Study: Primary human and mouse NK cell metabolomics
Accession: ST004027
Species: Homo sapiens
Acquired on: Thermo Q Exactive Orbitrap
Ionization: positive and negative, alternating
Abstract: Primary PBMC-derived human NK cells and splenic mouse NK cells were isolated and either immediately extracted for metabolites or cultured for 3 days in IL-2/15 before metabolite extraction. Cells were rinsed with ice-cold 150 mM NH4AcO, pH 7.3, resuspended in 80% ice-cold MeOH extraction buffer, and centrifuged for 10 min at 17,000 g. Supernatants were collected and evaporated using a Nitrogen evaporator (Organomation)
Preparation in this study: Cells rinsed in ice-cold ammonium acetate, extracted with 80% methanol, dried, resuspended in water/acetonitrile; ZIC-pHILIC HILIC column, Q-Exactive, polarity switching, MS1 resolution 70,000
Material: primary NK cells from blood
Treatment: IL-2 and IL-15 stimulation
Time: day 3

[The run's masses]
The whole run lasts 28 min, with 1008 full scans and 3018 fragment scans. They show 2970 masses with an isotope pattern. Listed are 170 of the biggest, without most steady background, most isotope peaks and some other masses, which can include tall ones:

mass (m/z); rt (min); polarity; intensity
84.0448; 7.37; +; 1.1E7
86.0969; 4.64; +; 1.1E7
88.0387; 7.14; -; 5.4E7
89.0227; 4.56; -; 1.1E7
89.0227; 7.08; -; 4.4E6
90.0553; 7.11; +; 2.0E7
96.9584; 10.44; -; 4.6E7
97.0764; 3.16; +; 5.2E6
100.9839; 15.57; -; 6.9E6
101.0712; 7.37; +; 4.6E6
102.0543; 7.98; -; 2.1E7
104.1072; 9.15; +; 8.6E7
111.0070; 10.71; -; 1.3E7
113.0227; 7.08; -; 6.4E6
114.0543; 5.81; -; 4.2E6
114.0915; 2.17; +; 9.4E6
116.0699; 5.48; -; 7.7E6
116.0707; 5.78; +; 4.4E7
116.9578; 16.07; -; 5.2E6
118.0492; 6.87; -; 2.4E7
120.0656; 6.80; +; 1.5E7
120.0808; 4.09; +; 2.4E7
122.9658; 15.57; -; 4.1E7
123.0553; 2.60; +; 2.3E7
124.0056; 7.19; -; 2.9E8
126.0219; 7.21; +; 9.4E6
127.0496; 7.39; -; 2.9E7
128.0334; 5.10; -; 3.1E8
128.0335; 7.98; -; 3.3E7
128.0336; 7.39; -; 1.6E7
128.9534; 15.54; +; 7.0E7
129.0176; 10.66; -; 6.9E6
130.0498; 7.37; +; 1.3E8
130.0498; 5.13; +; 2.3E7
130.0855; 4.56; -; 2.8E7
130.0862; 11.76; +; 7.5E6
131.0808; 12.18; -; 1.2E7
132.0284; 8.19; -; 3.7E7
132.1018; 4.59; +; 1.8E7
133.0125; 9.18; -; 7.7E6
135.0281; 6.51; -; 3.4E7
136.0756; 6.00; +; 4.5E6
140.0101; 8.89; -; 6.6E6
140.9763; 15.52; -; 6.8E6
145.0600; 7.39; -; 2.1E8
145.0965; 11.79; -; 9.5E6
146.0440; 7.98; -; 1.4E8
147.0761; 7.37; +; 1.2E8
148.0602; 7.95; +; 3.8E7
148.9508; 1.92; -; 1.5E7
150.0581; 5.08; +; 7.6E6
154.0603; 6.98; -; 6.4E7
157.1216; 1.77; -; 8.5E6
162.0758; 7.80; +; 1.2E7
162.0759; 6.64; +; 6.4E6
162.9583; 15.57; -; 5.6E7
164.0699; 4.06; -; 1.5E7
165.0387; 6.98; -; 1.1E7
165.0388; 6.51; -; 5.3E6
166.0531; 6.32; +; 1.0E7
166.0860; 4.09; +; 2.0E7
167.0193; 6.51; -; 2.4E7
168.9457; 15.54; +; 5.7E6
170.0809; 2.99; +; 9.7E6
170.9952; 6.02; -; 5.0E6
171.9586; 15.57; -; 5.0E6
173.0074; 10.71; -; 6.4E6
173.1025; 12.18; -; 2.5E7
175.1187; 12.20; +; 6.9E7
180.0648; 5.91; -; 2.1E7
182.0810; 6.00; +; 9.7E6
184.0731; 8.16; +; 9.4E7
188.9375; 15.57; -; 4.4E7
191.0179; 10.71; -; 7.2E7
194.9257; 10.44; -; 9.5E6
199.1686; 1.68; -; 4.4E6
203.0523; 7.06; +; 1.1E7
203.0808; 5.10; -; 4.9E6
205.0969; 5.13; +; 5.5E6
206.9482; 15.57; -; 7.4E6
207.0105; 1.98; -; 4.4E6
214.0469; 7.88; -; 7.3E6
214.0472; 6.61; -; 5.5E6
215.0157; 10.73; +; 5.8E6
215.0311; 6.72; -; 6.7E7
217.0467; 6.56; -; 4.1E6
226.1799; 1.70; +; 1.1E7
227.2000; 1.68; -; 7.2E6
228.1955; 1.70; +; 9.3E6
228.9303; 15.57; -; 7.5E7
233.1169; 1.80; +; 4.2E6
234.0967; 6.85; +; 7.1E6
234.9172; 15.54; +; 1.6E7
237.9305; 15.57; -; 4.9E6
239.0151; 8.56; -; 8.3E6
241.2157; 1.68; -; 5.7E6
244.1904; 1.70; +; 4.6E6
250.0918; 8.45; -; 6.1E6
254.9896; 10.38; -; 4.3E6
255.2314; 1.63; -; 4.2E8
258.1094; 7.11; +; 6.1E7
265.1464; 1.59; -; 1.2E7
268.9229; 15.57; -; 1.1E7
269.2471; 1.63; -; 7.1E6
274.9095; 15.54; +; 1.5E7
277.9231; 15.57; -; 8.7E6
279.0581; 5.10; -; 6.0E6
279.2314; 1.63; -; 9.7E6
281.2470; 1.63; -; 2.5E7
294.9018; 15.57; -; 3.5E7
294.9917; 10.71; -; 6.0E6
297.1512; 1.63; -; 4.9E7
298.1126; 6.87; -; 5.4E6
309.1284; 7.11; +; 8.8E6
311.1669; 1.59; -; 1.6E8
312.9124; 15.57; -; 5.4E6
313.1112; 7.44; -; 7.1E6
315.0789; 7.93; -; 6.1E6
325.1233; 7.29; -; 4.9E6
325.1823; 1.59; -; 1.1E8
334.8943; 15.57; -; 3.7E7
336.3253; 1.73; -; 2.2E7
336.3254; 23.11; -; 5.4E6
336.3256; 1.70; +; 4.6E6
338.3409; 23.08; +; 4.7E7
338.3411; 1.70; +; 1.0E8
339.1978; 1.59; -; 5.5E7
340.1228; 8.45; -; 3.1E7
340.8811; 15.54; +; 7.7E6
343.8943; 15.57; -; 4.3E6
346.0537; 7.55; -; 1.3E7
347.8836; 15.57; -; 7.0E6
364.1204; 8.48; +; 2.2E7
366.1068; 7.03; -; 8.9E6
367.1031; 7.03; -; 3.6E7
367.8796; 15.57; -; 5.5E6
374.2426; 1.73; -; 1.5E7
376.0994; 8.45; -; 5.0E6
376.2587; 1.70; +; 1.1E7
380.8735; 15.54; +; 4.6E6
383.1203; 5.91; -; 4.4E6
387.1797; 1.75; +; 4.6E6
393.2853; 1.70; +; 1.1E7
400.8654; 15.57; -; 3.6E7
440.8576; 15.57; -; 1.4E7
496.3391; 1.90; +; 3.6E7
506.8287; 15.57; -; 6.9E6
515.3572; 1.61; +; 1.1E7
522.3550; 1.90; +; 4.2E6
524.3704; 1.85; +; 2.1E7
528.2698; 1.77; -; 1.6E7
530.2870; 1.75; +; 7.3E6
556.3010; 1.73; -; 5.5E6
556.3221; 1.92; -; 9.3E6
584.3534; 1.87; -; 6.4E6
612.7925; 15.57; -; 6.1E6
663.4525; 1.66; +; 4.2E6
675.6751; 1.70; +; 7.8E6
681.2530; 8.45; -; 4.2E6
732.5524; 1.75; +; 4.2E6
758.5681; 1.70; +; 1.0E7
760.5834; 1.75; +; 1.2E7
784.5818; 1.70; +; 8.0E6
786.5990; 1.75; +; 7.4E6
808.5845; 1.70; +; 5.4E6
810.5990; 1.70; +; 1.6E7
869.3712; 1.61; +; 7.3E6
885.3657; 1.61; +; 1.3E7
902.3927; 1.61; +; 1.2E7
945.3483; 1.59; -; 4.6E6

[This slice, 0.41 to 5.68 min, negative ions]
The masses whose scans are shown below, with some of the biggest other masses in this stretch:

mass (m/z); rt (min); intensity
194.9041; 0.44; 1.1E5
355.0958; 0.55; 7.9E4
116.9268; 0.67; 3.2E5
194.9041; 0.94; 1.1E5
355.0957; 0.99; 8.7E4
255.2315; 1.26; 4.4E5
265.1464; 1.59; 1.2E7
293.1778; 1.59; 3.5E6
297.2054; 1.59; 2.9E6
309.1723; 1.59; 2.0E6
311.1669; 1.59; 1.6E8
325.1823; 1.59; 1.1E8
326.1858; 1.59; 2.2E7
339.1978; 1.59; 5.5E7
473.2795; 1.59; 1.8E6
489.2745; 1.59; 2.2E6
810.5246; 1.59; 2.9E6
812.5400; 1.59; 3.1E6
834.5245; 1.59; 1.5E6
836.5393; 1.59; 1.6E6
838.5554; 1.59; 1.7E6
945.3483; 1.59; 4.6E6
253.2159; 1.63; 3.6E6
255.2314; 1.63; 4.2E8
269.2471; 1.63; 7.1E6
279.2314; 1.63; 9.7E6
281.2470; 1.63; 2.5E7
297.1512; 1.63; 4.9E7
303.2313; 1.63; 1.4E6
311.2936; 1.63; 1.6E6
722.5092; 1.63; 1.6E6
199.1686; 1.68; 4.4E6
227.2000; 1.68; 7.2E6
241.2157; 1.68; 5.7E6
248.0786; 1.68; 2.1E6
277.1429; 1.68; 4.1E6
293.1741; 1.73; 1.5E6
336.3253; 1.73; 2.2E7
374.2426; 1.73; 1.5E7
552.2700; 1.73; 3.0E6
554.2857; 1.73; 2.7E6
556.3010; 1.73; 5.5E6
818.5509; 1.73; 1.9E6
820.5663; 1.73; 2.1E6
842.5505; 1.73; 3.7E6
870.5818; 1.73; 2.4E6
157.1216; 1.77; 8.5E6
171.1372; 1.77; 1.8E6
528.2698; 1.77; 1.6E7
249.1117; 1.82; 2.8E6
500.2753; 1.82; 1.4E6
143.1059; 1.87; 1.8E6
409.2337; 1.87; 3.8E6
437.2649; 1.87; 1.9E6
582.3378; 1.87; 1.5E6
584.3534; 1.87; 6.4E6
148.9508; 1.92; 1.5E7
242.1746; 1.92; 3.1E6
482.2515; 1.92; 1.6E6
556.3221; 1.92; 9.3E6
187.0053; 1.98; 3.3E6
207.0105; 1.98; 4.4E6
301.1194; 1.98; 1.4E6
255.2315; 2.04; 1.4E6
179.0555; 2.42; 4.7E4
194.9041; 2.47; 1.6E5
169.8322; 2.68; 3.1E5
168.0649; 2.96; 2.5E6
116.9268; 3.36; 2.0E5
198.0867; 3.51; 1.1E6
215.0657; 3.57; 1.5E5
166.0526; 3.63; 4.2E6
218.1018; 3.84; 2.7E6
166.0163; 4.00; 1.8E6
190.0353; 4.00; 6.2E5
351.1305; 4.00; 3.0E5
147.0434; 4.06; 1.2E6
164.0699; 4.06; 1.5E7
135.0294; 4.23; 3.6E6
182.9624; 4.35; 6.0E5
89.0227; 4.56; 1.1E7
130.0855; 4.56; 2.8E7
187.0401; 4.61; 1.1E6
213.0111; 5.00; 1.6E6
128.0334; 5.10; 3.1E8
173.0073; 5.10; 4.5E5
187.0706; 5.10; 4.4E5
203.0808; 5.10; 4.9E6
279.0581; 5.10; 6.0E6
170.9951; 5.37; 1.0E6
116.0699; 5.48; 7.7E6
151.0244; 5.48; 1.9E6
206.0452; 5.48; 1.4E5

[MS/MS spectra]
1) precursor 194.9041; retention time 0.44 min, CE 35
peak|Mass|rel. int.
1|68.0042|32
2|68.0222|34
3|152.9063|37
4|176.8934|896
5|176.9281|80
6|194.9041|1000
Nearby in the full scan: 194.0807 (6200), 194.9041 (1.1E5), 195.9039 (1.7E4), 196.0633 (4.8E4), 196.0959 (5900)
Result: Likely inorganic or metal-containing ion.

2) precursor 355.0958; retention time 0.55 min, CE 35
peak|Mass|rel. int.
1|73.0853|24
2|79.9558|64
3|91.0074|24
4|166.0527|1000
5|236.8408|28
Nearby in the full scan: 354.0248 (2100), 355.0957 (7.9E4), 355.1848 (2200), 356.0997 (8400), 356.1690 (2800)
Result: Formula candidates: C15H19N2O6S- 0.29. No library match.

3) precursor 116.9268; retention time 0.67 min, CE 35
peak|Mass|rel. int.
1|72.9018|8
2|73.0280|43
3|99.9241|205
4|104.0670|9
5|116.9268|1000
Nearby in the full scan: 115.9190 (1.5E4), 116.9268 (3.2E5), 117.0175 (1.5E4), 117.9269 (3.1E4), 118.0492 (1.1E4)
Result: Likely inorganic or metal-containing ion.

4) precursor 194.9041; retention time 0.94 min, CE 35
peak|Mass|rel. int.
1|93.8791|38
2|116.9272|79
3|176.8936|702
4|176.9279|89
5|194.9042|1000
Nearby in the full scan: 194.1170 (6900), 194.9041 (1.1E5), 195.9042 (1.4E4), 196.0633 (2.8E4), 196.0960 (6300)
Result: Likely inorganic or metal-containing ion.

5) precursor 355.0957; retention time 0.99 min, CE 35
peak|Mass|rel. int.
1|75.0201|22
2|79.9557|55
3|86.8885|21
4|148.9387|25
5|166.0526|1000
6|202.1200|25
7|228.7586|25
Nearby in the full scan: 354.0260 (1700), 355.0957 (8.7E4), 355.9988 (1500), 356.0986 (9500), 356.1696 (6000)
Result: Formula candidates: C15H19N2O6S- 0.37. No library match.

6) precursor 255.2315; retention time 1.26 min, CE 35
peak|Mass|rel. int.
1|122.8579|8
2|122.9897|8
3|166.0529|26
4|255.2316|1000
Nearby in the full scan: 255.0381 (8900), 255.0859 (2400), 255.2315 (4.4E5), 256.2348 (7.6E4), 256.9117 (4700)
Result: Tentative composition C16H31O2-.

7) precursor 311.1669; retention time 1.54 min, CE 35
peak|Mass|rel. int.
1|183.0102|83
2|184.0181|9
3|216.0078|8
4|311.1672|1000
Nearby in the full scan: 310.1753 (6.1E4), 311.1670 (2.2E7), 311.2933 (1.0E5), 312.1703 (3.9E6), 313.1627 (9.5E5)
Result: Ion formula C17H27O3S-; adduct and structure open. A better scan would help confirm this.

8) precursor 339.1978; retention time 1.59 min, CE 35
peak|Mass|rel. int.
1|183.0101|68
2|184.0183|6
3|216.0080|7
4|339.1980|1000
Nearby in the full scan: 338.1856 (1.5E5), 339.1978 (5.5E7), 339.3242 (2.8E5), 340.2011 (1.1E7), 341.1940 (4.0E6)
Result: Ion formula C19H31O3S-; adduct and structure open. A better scan would help confirm this.

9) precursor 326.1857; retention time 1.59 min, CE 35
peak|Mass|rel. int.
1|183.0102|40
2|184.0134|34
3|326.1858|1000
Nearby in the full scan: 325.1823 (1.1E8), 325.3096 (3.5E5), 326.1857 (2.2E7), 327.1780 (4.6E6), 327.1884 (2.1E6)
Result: Ion formula C18H29O3S-; adduct and structure open. What was isolated is the M+1 isotope of that ion.

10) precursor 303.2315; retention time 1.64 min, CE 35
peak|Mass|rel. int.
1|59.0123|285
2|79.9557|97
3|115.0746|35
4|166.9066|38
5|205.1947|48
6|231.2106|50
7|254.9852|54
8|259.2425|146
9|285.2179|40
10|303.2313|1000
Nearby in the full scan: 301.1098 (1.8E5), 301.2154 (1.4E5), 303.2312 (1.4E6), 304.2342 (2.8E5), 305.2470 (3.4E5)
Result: Ion formula C20H31O2-; adduct and structure open. A better scan would help confirm this.

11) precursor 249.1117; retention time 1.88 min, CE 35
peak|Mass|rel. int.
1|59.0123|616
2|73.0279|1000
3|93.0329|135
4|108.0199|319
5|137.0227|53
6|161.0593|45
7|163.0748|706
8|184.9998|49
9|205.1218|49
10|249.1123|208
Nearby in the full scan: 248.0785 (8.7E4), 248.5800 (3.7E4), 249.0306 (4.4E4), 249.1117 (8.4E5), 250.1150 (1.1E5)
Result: Small ions: 108.0199 C4H2N3O-. Formula candidates: C10H13N6O2- 0.10. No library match.

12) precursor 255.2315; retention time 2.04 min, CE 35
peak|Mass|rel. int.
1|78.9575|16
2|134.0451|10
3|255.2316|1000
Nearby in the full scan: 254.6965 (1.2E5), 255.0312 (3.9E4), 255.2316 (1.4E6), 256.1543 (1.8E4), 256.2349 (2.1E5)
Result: Likely formula C16H32O2 ([M-H]-, ion C16H31O2-).

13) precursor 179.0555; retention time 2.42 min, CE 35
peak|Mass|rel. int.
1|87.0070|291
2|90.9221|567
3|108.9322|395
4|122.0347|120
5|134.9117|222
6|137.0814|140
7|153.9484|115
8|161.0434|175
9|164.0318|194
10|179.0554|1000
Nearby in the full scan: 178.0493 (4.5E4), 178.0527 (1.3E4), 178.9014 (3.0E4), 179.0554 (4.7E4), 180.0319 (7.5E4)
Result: Tentative composition C6H11O6-. The call may need more than this one scan. Much of the strong signal is not assigned to this ion. The spectrum may be mixed.

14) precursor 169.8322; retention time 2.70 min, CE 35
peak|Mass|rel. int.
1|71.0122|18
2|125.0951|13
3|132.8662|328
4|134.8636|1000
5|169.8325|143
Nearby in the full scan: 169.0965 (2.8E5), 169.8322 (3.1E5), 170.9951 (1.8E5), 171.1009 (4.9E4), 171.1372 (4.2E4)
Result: Likely inorganic or metal-containing ion. The spectrum may be mixed.

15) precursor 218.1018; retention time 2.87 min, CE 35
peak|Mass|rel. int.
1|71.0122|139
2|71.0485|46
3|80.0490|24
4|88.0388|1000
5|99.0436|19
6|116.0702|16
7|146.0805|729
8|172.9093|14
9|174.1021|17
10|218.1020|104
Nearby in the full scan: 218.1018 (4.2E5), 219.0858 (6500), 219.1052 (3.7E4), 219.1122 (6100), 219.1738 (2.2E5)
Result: pantothenic acid, CC(C)(CO)C(O)C(=O)NCCC(=O)O; C9H17NO5, [M-H]-. No standard was run.

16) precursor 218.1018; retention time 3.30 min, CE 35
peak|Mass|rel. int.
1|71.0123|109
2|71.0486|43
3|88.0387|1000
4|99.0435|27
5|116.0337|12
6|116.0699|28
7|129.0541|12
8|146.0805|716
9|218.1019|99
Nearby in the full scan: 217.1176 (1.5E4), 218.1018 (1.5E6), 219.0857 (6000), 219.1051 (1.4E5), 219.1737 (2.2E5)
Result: pantothenic acid, CC(C)(CO)C(O)C(=O)NCCC(=O)O; C9H17NO5, [M-H]-. No standard was run.

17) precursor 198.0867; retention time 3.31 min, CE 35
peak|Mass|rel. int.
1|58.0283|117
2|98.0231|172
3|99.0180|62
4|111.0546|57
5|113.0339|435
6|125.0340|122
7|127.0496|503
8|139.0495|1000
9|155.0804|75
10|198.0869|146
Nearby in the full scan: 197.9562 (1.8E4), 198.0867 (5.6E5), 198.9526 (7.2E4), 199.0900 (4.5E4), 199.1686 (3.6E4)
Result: Ion formula C8H12N3O3-; adduct and structure open. A better scan would help confirm this. Much of the strong signal is not assigned to this ion.

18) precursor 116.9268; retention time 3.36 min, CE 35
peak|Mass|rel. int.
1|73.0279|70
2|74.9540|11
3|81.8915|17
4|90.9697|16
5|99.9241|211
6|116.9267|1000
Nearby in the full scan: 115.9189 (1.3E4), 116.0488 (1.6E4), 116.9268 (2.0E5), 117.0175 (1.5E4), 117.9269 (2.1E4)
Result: Likely inorganic or metal-containing ion.

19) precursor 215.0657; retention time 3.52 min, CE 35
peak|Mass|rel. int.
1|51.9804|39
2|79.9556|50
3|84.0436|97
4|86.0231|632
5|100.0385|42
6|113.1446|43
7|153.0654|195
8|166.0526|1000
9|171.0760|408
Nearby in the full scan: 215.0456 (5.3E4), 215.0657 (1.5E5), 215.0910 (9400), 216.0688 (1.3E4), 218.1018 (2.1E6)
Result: Losses from the precursor: CO2 to 171.0760, C5H7NO3 to 86.0231. No confident formula. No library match.

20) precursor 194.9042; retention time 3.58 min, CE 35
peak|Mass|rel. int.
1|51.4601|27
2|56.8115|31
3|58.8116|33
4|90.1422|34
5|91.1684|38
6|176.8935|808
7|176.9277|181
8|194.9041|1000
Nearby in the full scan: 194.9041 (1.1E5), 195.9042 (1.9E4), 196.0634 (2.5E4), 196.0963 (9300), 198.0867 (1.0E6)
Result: Likely inorganic or metal-containing ion.

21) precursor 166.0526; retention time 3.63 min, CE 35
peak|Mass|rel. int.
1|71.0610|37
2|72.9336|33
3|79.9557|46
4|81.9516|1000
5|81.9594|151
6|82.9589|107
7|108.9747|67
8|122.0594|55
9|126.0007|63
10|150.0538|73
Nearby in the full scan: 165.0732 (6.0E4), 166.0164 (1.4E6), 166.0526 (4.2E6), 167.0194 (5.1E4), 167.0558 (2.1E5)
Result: Likely inorganic or metal-containing ion.

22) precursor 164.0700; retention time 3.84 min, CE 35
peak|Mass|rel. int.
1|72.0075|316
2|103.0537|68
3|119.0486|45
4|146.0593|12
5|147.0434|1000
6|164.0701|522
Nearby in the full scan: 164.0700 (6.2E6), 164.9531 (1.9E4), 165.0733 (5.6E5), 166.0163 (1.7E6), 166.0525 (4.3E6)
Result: Losses from the precursor: NH3 to 147.0434. Formula candidates: C7H9F3N- 0.45. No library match.

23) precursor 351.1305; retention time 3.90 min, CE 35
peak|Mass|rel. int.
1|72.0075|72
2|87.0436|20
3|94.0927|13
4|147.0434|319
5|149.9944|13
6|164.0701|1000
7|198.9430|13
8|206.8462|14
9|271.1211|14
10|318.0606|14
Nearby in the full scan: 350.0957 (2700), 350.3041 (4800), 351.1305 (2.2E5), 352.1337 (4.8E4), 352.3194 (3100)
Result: Formula candidates: C15H19N4O6- 0.43. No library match.

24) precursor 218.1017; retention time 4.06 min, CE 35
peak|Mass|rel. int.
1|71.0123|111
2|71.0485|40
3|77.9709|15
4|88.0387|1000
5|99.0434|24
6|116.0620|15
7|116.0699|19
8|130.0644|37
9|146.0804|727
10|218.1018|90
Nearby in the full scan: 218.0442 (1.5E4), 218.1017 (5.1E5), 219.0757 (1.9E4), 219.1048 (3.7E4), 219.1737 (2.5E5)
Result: pantothenic acid, CC(C)(CO)C(O)C(=O)NCCC(=O)O; C9H17NO5, [M-H]-. No standard was run.

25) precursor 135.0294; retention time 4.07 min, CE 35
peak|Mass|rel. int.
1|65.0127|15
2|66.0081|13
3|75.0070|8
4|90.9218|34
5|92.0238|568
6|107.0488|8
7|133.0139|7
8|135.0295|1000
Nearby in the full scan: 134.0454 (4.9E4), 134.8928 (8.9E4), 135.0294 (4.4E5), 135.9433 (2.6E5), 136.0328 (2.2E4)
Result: Tentative composition C4H7O5-. The call may need more than this one scan.

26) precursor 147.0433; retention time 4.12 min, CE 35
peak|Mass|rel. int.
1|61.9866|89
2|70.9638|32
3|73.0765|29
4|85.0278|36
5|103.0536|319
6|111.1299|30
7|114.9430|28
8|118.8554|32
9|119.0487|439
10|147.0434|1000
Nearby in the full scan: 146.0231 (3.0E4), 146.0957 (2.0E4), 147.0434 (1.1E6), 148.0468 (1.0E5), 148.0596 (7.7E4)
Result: Losses from the precursor: CO to 119.0487, CO2 to 103.0536. No confident formula. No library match.

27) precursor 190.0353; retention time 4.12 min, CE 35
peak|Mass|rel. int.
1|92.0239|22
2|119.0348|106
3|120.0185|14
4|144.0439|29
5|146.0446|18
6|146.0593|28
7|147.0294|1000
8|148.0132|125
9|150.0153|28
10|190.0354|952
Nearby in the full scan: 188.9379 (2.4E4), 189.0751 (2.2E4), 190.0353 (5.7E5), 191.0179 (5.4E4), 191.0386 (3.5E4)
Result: Losses from the precursor: HNCO to 147.0294. Formula candidates: C6H8NO6- 0.85. If right, neutral C6H9NO6, [M-H]-. Under C6H8NO6-: fragments: 147.0294 C5H7O5-, 119.0348 C4H7O4-. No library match.

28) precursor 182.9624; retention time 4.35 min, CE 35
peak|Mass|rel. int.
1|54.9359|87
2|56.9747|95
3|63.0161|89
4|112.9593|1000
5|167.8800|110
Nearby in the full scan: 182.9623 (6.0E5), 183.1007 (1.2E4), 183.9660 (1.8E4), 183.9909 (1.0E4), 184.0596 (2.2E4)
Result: Likely inorganic or metal-containing ion.

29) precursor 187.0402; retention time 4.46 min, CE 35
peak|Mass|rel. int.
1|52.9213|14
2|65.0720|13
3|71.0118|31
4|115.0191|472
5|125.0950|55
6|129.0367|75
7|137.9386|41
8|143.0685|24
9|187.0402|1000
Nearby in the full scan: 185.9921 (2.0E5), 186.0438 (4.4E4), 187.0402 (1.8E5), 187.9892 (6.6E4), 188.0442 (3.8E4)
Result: Formula candidates: C11H7O3- 0.58. If right, neutral C11H8O3, [M-H]-. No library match.

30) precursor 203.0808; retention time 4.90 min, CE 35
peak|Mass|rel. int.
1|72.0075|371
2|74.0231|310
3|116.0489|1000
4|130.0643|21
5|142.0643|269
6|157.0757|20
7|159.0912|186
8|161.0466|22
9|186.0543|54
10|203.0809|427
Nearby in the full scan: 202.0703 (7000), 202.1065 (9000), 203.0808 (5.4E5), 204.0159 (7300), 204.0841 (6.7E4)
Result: Tentative composition C11H11N2O2-. The call may need more than this one scan. Much of the strong signal is not assigned to this ion.

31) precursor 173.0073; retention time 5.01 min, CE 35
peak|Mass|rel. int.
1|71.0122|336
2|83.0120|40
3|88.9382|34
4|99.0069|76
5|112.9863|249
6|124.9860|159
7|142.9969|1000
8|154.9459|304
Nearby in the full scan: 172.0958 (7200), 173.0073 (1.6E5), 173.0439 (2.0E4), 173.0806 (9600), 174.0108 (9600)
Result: Tentative composition C6H5O6-. The call may need more than this one scan. Much of the strong signal is not assigned to this ion.

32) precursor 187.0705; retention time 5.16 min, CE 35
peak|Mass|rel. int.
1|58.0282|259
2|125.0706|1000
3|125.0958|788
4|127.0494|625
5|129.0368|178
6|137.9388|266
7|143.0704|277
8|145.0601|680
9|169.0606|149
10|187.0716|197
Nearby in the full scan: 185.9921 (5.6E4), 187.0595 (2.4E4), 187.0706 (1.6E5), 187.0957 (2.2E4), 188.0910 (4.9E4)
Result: Losses from the precursor: H2O to 169.0606, C2H2O to 145.0601, C2H4O2 to 127.0494, C5H7NO3 to 58.0282. No confident formula. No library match.

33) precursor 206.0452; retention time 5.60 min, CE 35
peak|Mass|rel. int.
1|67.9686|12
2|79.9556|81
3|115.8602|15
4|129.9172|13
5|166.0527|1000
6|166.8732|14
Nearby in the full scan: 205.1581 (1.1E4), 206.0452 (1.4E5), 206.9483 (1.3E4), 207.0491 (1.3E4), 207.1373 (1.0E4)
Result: Formula candidates: C10H8NO4- 0.91. If right, neutral C10H9NO4, [M-H]-. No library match.

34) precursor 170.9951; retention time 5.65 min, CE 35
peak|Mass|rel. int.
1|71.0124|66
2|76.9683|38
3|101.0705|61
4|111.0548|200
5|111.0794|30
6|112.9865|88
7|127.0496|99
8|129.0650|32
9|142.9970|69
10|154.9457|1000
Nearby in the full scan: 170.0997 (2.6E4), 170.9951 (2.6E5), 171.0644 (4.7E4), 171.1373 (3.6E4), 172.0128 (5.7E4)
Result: Likely inorganic or metal-containing ion.

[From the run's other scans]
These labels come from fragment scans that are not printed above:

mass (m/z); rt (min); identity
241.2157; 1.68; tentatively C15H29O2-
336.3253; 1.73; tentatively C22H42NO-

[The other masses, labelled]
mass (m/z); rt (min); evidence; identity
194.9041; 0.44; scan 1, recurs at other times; probably an inorganic or metal-containing ion (perhaps background, or a peak's tail)
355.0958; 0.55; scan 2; no label
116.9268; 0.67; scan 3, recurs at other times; probably an inorganic or metal-containing ion (perhaps background, or a peak's tail)
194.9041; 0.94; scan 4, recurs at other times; probably an inorganic or metal-containing ion (perhaps background, or a peak's tail)
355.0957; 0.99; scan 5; no label
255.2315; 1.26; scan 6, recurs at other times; tentatively C16H31O2- (perhaps background, or a peak's tail)
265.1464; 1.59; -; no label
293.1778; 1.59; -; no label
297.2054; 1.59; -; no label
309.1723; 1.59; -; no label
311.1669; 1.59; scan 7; probably C17H27O3S-
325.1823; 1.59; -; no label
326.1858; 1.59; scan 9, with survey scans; probably an isotope peak of 325.1823
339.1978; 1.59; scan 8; probably C19H31O3S-
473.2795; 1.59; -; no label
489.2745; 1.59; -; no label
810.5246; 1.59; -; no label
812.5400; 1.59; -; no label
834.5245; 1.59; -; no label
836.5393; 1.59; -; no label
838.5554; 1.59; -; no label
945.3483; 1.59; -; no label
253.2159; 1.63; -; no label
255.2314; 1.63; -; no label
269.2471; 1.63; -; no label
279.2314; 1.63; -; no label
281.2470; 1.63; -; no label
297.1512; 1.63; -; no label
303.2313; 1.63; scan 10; probably C20H31O2-
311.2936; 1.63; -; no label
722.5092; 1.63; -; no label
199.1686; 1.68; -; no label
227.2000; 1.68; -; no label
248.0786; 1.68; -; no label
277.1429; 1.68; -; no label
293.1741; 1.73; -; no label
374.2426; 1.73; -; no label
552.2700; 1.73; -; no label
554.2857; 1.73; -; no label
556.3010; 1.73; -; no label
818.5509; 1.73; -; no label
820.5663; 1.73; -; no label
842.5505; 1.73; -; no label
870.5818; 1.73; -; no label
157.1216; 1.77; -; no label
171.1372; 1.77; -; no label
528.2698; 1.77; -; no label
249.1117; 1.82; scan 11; no label
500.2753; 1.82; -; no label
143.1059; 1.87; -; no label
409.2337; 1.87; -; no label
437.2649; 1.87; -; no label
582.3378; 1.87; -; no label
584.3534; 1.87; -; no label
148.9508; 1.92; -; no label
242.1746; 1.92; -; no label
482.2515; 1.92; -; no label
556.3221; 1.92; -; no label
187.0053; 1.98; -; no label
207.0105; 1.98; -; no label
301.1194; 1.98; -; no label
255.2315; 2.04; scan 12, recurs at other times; probably C16H32O2 [M-H]- (perhaps background, or a peak's tail)
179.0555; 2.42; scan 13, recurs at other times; tentatively C6H11O6- (the spectrum may be mixed) (perhaps background, or a peak's tail)
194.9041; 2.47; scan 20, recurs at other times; probably an inorganic or metal-containing ion (perhaps background, or a peak's tail)
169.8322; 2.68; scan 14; probably an inorganic or metal-containing ion
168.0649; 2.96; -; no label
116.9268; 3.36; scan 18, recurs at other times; probably an inorganic or metal-containing ion (perhaps background, or a peak's tail)
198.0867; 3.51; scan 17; probably C8H12N3O3- (the spectrum may be mixed)
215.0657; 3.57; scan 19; no label
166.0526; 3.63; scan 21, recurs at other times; probably an inorganic or metal-containing ion (perhaps background, or a peak's tail)
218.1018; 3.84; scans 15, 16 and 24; likely pantothenic acid, C9H17NO5 [M-H]-
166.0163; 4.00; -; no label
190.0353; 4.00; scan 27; no label
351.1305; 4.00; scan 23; no label
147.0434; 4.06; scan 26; no label
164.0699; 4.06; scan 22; no label
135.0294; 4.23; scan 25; tentatively C4H7O5-
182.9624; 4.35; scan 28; probably an inorganic or metal-containing ion
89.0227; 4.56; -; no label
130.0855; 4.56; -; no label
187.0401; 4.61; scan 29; no label
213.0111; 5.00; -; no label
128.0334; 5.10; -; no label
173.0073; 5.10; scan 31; tentatively C6H5O6- (the spectrum may be mixed)
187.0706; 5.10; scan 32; no label
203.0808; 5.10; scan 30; tentatively C11H11N2O2- (the spectrum may be mixed)
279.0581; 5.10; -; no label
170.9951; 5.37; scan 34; probably an inorganic or metal-containing ion
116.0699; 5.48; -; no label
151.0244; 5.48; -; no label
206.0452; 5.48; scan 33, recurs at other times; no label (perhaps background, or a peak's tail)